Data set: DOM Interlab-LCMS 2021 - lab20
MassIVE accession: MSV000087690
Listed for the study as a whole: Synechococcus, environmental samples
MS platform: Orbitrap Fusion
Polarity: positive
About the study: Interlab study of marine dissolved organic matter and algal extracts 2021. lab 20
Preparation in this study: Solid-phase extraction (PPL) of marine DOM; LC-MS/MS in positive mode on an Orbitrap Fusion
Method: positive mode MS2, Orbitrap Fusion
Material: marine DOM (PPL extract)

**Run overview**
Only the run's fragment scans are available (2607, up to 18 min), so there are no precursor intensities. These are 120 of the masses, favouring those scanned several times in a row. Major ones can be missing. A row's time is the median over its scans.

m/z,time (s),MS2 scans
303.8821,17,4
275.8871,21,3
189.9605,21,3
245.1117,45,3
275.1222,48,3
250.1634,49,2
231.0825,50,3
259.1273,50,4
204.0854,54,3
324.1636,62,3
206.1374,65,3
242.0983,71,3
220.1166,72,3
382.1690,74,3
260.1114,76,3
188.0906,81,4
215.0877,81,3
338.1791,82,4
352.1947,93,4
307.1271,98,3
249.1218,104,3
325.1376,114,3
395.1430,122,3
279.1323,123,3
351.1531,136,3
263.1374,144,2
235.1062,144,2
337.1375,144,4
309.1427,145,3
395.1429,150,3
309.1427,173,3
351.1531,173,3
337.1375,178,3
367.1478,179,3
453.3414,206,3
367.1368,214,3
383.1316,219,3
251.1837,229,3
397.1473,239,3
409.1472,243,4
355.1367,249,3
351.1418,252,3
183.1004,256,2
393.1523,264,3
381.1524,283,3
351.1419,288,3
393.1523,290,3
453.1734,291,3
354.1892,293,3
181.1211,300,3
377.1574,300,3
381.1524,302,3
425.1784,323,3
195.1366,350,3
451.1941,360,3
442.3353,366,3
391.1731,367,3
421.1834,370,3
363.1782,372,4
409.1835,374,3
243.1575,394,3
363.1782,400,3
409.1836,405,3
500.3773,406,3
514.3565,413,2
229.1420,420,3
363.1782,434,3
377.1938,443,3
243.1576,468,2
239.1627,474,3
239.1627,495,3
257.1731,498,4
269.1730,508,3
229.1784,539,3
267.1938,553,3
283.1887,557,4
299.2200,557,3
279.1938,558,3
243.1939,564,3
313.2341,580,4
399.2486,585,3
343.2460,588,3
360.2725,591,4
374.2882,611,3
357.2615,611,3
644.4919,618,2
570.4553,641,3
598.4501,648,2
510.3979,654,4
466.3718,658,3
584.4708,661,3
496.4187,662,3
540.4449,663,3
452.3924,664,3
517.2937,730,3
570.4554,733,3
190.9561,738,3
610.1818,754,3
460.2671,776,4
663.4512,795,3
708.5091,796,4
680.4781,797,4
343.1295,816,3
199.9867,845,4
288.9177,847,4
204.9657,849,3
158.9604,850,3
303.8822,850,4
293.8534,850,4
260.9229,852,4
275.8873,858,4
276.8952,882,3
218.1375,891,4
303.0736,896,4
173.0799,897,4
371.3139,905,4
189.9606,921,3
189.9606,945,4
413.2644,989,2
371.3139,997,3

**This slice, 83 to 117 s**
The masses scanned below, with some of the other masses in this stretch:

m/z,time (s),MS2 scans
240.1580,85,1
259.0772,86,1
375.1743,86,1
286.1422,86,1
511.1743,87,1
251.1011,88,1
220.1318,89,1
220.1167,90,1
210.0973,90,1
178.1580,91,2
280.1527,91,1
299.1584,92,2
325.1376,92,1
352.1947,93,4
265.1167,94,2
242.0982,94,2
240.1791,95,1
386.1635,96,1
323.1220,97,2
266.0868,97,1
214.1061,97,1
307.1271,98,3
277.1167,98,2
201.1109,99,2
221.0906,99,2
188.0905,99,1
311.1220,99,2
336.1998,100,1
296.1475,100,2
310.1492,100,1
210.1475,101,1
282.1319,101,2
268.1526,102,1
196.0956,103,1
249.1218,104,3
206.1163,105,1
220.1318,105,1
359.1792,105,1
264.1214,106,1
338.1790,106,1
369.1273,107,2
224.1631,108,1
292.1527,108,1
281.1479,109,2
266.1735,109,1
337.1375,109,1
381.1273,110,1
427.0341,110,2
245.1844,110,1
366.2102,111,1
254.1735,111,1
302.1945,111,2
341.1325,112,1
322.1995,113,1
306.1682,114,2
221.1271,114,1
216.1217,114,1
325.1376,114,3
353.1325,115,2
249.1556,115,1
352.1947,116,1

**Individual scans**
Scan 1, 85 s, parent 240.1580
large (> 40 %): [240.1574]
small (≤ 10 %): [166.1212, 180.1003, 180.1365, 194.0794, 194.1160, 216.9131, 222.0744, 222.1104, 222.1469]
Likely formula C13H21NO3 ([M+H]+, ion C13H22NO3+).
Annotated peaks:
- 166.1212 C10H16NO+ loss of C3H6O2
- 180.1003 C10H14NO2+ loss of C3H8O
- 180.1365 C11H18NO+ loss of C2H4O2
- 194.1160 C11H16NO2+ loss of C2H6O
- 222.1469 C13H20NO2+ loss of H2O
- 240.1574 C13H22NO3+ (precursor)

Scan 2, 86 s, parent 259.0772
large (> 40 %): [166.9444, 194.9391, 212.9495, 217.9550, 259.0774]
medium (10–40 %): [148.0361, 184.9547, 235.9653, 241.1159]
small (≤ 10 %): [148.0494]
No formula scored well. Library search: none.

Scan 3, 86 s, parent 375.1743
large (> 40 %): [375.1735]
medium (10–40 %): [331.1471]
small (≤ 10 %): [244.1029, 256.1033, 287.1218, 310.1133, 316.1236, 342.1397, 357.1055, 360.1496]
Likely formula C16H26N2O8 ([M+H]+, ion C16H27N2O8+).
Annotated peaks:
- 244.1029 C10H16N2O5+•
- 256.1033 C11H16N2O5+•
- 287.1218 C12H19N2O6+ loss of C4H8O2
- 310.1133 C14H18N2O6+•
- 316.1236 C13H20N2O7+•
- 331.1471 C14H23N2O7+ loss of C2H4O
- 342.1397 C15H22N2O7+•
- 360.1496 C15H24N2O8+•
- 375.1735 C16H27N2O8+ (precursor)

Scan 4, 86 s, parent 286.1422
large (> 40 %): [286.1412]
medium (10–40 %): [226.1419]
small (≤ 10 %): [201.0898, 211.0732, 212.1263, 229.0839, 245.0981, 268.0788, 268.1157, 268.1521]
Ion formula C17H20NO3+; adduct and structure open.

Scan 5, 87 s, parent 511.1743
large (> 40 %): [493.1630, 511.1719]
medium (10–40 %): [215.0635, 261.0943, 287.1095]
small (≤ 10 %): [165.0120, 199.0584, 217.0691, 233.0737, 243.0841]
Level 4: C19H21F3N10O4 | [M+H]+.
Annotated peaks:
- 493.1630 C19H20F3N10O3+ loss of H2O
- 511.1719 C19H22F3N10O4+ (precursor)

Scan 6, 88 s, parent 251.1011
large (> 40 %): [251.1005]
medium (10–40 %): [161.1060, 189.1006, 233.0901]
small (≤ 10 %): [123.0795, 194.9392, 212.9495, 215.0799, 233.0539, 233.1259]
Ion formula C12H15N2O4+; adduct and structure open.
Annotated peaks:
- 123.0795 C8H11O+ loss of C4H4N2O3
- 161.1060 C10H13N2+ loss of C2H2O4
- 189.1006 C11H13N2O+ loss of CH2O3
- 215.0799 C12H11N2O2+ loss of 2 H2O
- 233.0901 C12H13N2O3+ loss of H2O
- 251.1005 C12H15N2O4+ (precursor)

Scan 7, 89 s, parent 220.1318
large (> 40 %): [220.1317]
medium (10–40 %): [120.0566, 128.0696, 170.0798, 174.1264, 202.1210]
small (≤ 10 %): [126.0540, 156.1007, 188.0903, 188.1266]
Likely formula C13H17NO2 ([M+H]+, ion C13H18NO2+).
Annotated peaks:
- 120.0566 C8H8O+•
- 126.0540 C6H8NO2+ loss of C7H10
- 128.0696 C6H10NO2+ loss of C7H8
- 156.1007 C8H14NO2+ loss of C5H4
- 174.1264 C12H16N+ loss of CH2O2
- 202.1210 C13H16NO+ loss of H2O
- 220.1317 C13H18NO2+ (precursor)

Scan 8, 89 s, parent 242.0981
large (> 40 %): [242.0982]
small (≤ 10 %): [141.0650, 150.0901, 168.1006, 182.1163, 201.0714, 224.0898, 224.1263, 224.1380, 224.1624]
Ion formula C9H17NNaO5+; adduct and structure open. This ion alone may not settle the call.

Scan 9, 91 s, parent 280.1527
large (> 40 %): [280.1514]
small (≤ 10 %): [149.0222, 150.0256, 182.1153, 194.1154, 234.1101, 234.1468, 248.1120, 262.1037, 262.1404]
Best ion formula, uncertain: C15H22NO4+.
Annotated peaks:
- 149.0222 C8H5O3+ loss of C7H17NO
- 182.1153 C10H16NO2+ loss of C5H6O2
- 194.1154 C11H16NO2+ loss of C4H6O2
- 234.1101 C13H16NO3+ loss of C2H6O
- 234.1468 C14H20NO2+ loss of CH2O2
- 280.1514 C15H22NO4+ (precursor)

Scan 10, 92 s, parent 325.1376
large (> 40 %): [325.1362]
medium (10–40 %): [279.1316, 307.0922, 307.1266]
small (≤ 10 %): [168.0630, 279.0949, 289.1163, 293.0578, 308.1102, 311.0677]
Likely formula C15H20N2O6 ([M+H]+, ion C15H21N2O6+).
Annotated peaks:
- 279.0949 C13H15N2O5+ loss of C2H6O
- 279.1316 C14H19N2O4+ loss of CH2O2
- 289.1163 C15H17N2O4+ loss of 2 H2O
- 307.1266 C15H19N2O5+ loss of H2O
- 308.1102 C15H18NO6+ loss of NH3
- 325.1362 C15H21N2O6+ (precursor)

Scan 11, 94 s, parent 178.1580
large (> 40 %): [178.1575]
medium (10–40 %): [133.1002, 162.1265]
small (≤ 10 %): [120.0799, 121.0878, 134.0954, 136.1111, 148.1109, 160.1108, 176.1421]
Likely formula C12H19N ([M+H]+, ion C12H20N+). Class: Benzene and substituted derivatives.
Structure candidates for C12H19N [M+H]+, most likely first:
- 2,6-Diisopropylaniline, CC(C)c1cccc(C(C)C)c1N 31%
- none of these 69%
Annotated peaks:
- 120.0799 C8H10N+ loss of C4H10
- 133.1002 C10H13+ loss of C2H7N
- 134.0954 C9H12N+ loss of C3H8
- 136.1111 C9H14N+ loss of C3H6
- 148.1109 C10H14N+ loss of C2H6
- 162.1265 C11H16N+ loss of CH4
- 178.1575 C12H20N+ (precursor)

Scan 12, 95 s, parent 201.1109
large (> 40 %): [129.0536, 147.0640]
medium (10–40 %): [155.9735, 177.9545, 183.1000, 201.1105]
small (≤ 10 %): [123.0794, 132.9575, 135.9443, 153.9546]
Likely formula C10H16O4 ([M+H]+, ion C10H17O4+).
Annotated peaks:
- 123.0794 C8H11O+ loss of C2H6O3
- 129.0536 C6H9O3+ loss of C4H8O
- 147.0640 C6H11O4+ loss of C4H6
- 183.1000 C10H15O3+ loss of H2O
- 201.1105 C10H17O4+ (precursor)

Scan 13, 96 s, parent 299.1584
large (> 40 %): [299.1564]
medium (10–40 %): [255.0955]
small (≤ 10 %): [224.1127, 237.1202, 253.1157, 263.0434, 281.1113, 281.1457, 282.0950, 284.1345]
Ion formula C14H23N2O5+; adduct and structure open. A better scan would help confirm this.

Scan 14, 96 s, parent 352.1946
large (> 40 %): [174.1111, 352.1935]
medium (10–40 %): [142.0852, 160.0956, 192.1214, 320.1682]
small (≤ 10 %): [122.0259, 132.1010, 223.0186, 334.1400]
Likely formula C15H29NO8 ([M+H]+, ion C15H30NO8+).
Annotated peaks:
- 132.1010 C6H14NO2+
- 142.0852 C7H12NO2+
- 160.0956 C7H14NO3+ loss of C8H16O5
- 174.1111 C8H16NO3+ loss of C7H14O5
- 192.1214 C8H18NO4+ loss of C7H12O4
- 320.1682 C14H26NO7+ loss of CH4O
- 352.1935 C15H30NO8+ (precursor)

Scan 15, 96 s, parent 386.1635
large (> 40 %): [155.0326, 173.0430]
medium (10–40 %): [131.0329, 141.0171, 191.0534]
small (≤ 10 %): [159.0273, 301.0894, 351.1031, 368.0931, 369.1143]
Likely formula C14H24O11 ([M+NH4]+, ion C14H28NO11+). Class: Organooxygen compounds.
Annotated peaks:
- 131.0329 C5H7O4+
- 141.0171 C6H5O4+
- 155.0326 C7H7O4+
- 159.0273 C6H7O5+
- 173.0430 C7H9O5+
- 191.0534 C7H11O6+ loss of C7H17NO5
- 301.0894 C13H17O8+

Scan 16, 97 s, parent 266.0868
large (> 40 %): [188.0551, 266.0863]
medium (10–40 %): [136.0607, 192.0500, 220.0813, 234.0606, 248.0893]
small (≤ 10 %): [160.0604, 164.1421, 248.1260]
Likely formula C10H11N5O4 ([M+H]+, ion C10H12N5O4+). Class: Carboxylic acids and derivatives.
Structure candidates for C10H11N5O4 [M+H]+, most likely first:
- COC(=O)CC(Nc1ncnc2nc[nH]c12)C(=O)O (in silico) 10%
- 2-(7H-purin-6-ylamino)pentanedioic acid, O=C(O)CCC(Nc1ncnc2nc[nH]c12)C(=O)O 4%
- none of these 86%
Annotated peaks:
- 136.0607 C5H6N5+ loss of C5H6O4
- 160.0604 C7H6N5+ loss of C3H6O4
- 188.0551 C8H6N5O+ loss of C2H6O3
- 192.0500 C7H6N5O2+ loss of C3H6O2
- 220.0813 C9H10N5O2+ loss of CH2O2
- 234.0606 C9H8N5O3+ loss of CH4O
- 266.0863 C10H12N5O4+ (precursor)

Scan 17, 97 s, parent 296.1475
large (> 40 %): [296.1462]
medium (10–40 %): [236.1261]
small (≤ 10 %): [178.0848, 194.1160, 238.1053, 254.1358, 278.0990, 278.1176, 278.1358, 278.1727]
Ion formula C15H22NO5+; adduct and structure open.
Annotated peaks:
- 178.0848 C10H12NO2+ loss of C5H10O3
- 194.1160 C11H16NO2+ loss of C4H6O3
- 236.1261 C13H18NO3+ loss of C2H4O2
- 238.1053 C12H16NO4+ loss of C3H6O
- 254.1358 C13H20NO4+ loss of C2H2O
- 278.1358 C15H20NO4+ loss of H2O
- 296.1462 C15H22NO5+ (precursor)

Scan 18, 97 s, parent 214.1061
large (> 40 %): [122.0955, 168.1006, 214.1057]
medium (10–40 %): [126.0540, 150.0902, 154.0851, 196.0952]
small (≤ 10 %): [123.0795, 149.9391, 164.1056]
[M+H]+ of kainic acid (C10H15NO4); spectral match. C=C(C)C1CNC(C(=O)O)C1CC(=O)O. Class: Organic acids and derivatives > Carboxylic acids and derivatives.
Annotated peaks:
- 122.0955 C8H12N+ loss of C2H4O4
- 123.0795 C8H11O+ loss of C2H5NO3
- 126.0540 C6H8NO2+ loss of C4H8O2
- 150.0902 C9H12NO+ loss of CH2O2 + H2O
- 154.0851 C8H12NO2+ loss of C2H4O2
- 168.1006 C9H14NO2+ loss of CH2O2
- 196.0952 C10H14NO3+ loss of H2O
- 214.1057 C10H16NO4+ (precursor)

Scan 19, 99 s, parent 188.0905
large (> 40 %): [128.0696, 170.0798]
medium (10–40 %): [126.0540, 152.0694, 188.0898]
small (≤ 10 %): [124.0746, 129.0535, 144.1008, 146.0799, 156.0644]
Likely formula C8H13NO4 ([M+H]+, ion C8H14NO4+).
Annotated peaks:
- 126.0540 C6H8NO2+ loss of C2H6O2
- 128.0696 C6H10NO2+ loss of C2H4O2
- 152.0694 C8H10NO2+ loss of 2 H2O
- 170.0798 C8H12NO3+ loss of H2O
- 188.0898 C8H14NO4+ (precursor)

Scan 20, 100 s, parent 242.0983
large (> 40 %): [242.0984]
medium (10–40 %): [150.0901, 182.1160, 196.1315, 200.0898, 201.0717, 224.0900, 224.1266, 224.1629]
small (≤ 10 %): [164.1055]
Ion formula C9H17NNaO5+; adduct and structure open. This ion alone may not settle the call.

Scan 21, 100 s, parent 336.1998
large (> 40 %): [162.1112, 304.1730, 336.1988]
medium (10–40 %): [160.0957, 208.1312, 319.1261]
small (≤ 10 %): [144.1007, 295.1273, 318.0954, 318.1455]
Best ion formula, uncertain: C15H30NO7+.
Annotated peaks:
- 144.1007 C7H14NO2+ loss of C8H16O5
- 160.0957 C7H14NO3+ loss of C8H16O4
- 162.1112 C7H16NO3+ loss of C8H14O4
- 208.1312 C12H18NO2+
- 304.1730 C14H26NO6+ loss of CH4O
- 336.1988 C15H30NO7+ (precursor)

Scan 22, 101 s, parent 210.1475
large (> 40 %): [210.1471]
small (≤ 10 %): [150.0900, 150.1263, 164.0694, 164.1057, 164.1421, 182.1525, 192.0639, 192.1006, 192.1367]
Likely formula C12H19NO2 ([M+H]+, ion C12H20NO2+).
Annotated peaks:
- 150.0900 C9H12NO+ loss of C3H8O
- 150.1263 C10H16N+ loss of C2H4O2
- 164.1057 C10H14NO+ loss of C2H6O
- 164.1421 C11H18N+ loss of CH2O2
- 182.1525 C11H20NO+ loss of CO
- 192.1367 C12H18NO+ loss of H2O
- 210.1471 C12H20NO2+ (precursor)

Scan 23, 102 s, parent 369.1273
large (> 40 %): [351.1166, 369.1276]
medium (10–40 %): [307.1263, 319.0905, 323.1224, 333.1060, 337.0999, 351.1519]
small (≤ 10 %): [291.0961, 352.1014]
Likely formula C16H20N2O8 ([M+H]+, ion C16H21N2O8+).
Annotated peaks:
- 291.0961 C14H15N2O5+ loss of C2H6O3
- 307.1263 C15H19N2O5+ loss of CH2O3
- 319.0905 C15H15N2O6+
- 333.1060 C16H17N2O6+ loss of 2 H2O
- 337.0999 C15H17N2O7+ loss of CH4O
- 351.1166 C16H19N2O7+ loss of H2O
- 369.1276 C16H21N2O8+ (precursor)

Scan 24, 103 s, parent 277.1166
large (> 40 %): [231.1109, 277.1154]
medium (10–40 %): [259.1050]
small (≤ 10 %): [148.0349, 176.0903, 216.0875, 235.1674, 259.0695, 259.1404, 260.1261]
Ion formula C14H17N2O4+; adduct and structure open.
Annotated peaks:
- 216.0875 C12H12N2O2+•
- 231.1109 C13H15N2O2+ loss of CH2O2
- 259.1050 C14H15N2O3+ loss of H2O
- 277.1154 C14H17N2O4+ (precursor)

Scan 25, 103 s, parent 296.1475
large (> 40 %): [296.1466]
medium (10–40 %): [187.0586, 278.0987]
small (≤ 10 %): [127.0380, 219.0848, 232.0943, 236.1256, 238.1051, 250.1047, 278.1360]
Likely formula C15H21NO5 ([M+H]+, ion C15H22NO5+).
Annotated peaks:
- 127.0380 C6H7O3+ loss of C9H15NO2
- 187.0586 C8H11O5+ loss of C7H11N
- 232.0943 C13H14NO3+
- 236.1256 C13H18NO3+ loss of C2H4O2
- 238.1051 C12H16NO4+ loss of C3H6O
- 250.1047 C13H16NO4+ loss of C2H6O
- 278.1360 C15H20NO4+ loss of H2O
- 296.1466 C15H22NO5+ (precursor)

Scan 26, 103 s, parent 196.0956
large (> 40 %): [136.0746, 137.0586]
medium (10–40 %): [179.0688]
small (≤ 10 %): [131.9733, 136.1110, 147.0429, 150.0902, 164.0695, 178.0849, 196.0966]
[M+H]+, C10H13NO3, c1cc(O)ccc1CC(N)C(=O)OC, Tyrosine methyl ester [level 2]. Class: Organic acids and derivatives > Carboxylic acids and derivatives.
Annotated peaks:
- 136.0746 C8H10NO+ tyrosine immonium
- 137.0586 C8H9O2+ loss of C2H5NO
- 147.0429 C9H7O2+
- 179.0688 C10H11O3+ loss of NH3
- 196.0966 C10H14NO3+ (precursor)

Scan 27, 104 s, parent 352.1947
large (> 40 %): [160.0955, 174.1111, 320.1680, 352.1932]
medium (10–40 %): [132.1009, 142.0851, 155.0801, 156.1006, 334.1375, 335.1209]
Best ion formula, uncertain: C15H30NO8+.
Annotated peaks:
- 132.1009 C6H14NO2+
- 142.0851 C7H12NO2+
- 156.1006 C8H14NO2+ loss of C7H16O6
- 160.0955 C7H14NO3+ loss of C8H16O5
- 174.1111 C8H16NO3+ loss of C7H14O5
- 320.1680 C14H26NO7+ loss of CH4O
- 352.1932 C15H30NO8+ (precursor)

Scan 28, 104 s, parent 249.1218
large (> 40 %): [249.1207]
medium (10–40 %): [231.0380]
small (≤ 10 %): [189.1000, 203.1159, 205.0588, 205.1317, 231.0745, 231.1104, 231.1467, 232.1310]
Best ion formula, uncertain: C13H17N2O3+.
Annotated peaks:
- 189.1000 C11H13N2O+ loss of C2H4O2
- 203.1159 C12H15N2O+ loss of CH2O2
- 205.0588 C10H9N2O3+ loss of C3H8
- 205.1317 C12H17N2O+ loss of CO2
- 231.1104 C13H15N2O2+ loss of H2O
- 249.1207 C13H17N2O3+ (precursor)

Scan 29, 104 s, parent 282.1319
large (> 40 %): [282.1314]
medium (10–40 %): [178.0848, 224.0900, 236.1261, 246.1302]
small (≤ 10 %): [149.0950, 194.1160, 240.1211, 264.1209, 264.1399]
Likely formula C14H19NO5 ([M+H]+, ion C14H20NO5+).
Structure candidates for C14H19NO5 [M+H]+, most likely first:
- CC(=O)C=CC=C(C)C1CNC(C(=O)O)C1CC(=O)O (in silico) 22%
- none of these 78%
Annotated peaks:
- 149.0950 C10H13O+ loss of C4H7NO4
- 178.0848 C10H12NO2+ loss of C4H8O3
- 194.1160 C11H16NO2+ loss of C3H4O3
- 224.0900 C11H14NO4+ loss of C3H6O
- 236.1261 C13H18NO3+ loss of CH2O2
- 240.1211 C12H18NO4+ loss of C2H2O
- 264.1209 C14H18NO4+ loss of H2O
- 282.1314 C14H20NO5+ (precursor)

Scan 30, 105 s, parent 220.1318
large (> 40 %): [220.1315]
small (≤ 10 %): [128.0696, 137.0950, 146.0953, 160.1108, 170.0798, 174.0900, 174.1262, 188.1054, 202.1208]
Likely formula C13H17NO2 ([M+H]+, ion C13H18NO2+).
Structure candidates for C13H17NO2 [M+H]+, most likely first:
- alminoprofen, C=C(C)CNc1ccc(C(C)C(=O)O)cc1 10%
- none of these 90%
Annotated peaks:
- 128.0696 C6H10NO2+ loss of C7H8
- 137.0950 C9H13O+ loss of C4H5NO
- 146.0953 C10H12N+ loss of C3H6O2
- 160.1108 C11H14N+ loss of C2H4O2
- 174.0900 C11H12NO+ loss of C2H6O
- 174.1262 C12H16N+ loss of CH2O2
- 188.1054 C12H14NO+ loss of CH4O
- 202.1208 C13H16NO+ loss of H2O
- 220.1315 C13H18NO2+ (precursor)

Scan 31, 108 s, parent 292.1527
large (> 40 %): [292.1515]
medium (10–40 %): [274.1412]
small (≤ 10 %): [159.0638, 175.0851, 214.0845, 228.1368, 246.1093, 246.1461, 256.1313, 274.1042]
Likely formula C16H21NO4 ([M+H]+, ion C16H22NO4+).
Structure candidates for C16H21NO4 [M+H]+, most likely first:
- O=C1CC2CC3C(=O)C4(O)N5CCCC13C4(C2)C(O)CC5 26%
- O=C1C=C2C(O)(CCCN3CCC4=CCC(O)CC423)CO1 8%
- none of these 66%
Annotated peaks:
- 159.0638 C7H11O4+ loss of C9H11N
- 214.0845 C13H12NO2+
- 228.1368 C15H18NO+ loss of CH2O2 + H2O
- 246.1461 C15H20NO2+ loss of CH2O2
- 256.1313 C16H18NO2+ loss of 2 H2O
- 274.1412 C16H20NO3+ loss of H2O
- 292.1515 C16H22NO4+ (precursor)

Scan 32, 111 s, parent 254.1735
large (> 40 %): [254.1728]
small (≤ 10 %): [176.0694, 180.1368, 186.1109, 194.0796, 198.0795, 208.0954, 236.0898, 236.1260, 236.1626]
Ion formula C14H24NO3+; adduct and structure open.
Annotated peaks:
- 180.1368 C11H18NO+ loss of C3H6O2
- 186.1109 C9H16NO3+ loss of C5H8
- 236.1626 C14H22NO2+ loss of H2O
- 254.1728 C14H24NO3+ (precursor)

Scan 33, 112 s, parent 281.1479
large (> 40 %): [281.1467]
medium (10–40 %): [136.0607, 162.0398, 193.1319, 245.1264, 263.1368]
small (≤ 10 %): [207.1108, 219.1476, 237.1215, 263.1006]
Best ion formula, uncertain: C14H21N2O4+.
Annotated peaks:
- 193.1319 C11H17N2O+ loss of C3H4O3
- 207.1108 C11H15N2O2+ loss of C3H6O2
- 219.1476 C13H19N2O+ loss of CH2O3
- 237.1215 C12H17N2O3+ loss of C2H4O
- 245.1264 C14H17N2O2+ loss of 2 H2O
- 263.1368 C14H19N2O3+ loss of H2O
- 281.1467 C14H21N2O4+ (precursor)

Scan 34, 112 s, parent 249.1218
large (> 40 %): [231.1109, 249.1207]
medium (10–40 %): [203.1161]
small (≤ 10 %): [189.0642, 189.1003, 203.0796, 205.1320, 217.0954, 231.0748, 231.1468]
Ion formula C13H17N2O3+; adduct and structure open.
Annotated peaks:
- 189.0642 C10H9N2O2+ loss of C3H8O
- 189.1003 C11H13N2O+ loss of C2H4O2
- 203.0796 C11H11N2O2+ loss of C2H6O
- 203.1161 C12H15N2O+ loss of CH2O2
- 205.1320 C12H17N2O+ loss of CO2
- 217.0954 C12H13N2O2+ loss of CH4O
- 231.1109 C13H15N2O2+ loss of H2O
- 249.1207 C13H17N2O3+ (precursor)

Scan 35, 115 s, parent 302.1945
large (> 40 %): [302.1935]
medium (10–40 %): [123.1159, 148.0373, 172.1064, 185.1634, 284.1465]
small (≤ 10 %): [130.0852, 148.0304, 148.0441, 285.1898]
Best ion formula, uncertain: C15H28NO5+.

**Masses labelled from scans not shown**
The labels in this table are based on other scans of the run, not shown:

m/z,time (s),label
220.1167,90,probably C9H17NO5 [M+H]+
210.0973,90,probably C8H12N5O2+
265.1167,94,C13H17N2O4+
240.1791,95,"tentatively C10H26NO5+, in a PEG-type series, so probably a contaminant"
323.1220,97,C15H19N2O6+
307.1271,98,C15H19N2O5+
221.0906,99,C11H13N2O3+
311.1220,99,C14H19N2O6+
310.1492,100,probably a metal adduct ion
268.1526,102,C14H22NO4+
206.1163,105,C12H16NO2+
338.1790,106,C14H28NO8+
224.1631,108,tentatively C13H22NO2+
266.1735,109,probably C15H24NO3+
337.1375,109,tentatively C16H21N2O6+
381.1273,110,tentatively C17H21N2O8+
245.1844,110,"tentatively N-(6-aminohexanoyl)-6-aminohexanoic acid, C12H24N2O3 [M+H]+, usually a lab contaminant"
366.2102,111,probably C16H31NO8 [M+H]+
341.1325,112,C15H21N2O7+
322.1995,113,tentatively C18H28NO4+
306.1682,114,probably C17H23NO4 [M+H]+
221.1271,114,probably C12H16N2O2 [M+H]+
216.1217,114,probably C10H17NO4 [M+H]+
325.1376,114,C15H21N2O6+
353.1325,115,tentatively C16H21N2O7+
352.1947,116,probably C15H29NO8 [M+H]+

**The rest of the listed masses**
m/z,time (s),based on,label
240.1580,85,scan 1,probably C13H21NO3 [M+H]+
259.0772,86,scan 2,not assigned
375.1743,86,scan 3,probably C16H26N2O8 [M+H]+
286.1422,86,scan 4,probably C17H20NO3+
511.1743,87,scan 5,probably C19H21F3N10O4 [M+H]+
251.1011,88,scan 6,C12H15N2O4+
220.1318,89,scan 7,probably C13H17NO2 [M+H]+
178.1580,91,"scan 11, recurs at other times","probably C12H19N [M+H]+ (perhaps background, or a peak's tail)"
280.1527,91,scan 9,tentatively C15H22NO4+
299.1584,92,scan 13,probably C14H23N2O5+
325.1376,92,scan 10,probably C15H20N2O6 [M+H]+
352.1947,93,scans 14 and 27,probably C15H29NO8 [M+H]+
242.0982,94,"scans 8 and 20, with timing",probably [M+Na]+ of the molecule that gives 220.1167 (C9H17NO5)
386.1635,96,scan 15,probably C14H24O11 [M+NH4]+
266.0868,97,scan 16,probably C10H11N5O4 [M+H]+
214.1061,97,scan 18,"putatively kainic acid, C10H15NO4 [M+H]+"
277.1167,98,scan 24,C14H17N2O4+
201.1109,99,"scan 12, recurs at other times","probably C10H16O4 [M+H]+ (perhaps background, or a peak's tail)"
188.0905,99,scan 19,probably C8H13NO4 [M+H]+
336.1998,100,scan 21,tentatively C15H30NO7+
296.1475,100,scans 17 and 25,probably C15H21NO5 [M+H]+
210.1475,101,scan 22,probably C12H19NO2 [M+H]+
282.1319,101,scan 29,probably C14H19NO5 [M+H]+
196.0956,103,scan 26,"putatively Tyrosine methyl ester, C10H13NO3 [M+H]+"
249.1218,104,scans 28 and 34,tentatively C13H17N2O3+
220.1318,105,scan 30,probably C13H17NO2 [M+H]+
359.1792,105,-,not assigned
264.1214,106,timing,probably [M+H-H2O]+ of the molecule that gives 282.1319 (C14H19NO5)
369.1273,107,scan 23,probably C16H20N2O8 [M+H]+
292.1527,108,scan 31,probably C16H21NO4 [M+H]+
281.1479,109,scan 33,tentatively C14H21N2O4+
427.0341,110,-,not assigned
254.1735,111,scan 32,C14H24NO3+
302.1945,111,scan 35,tentatively C15H28NO5+
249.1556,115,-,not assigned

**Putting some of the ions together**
- At 90 s, 2 masses probably come from one molecule, C9H17NO5: 220.1167 [M+H]+ and 242.0982 [M+Na]+.
- At 101 s, 2 masses probably come from one molecule, C14H19NO5: 282.1319 [M+H]+ and 264.1214 [M+H-H2O]+.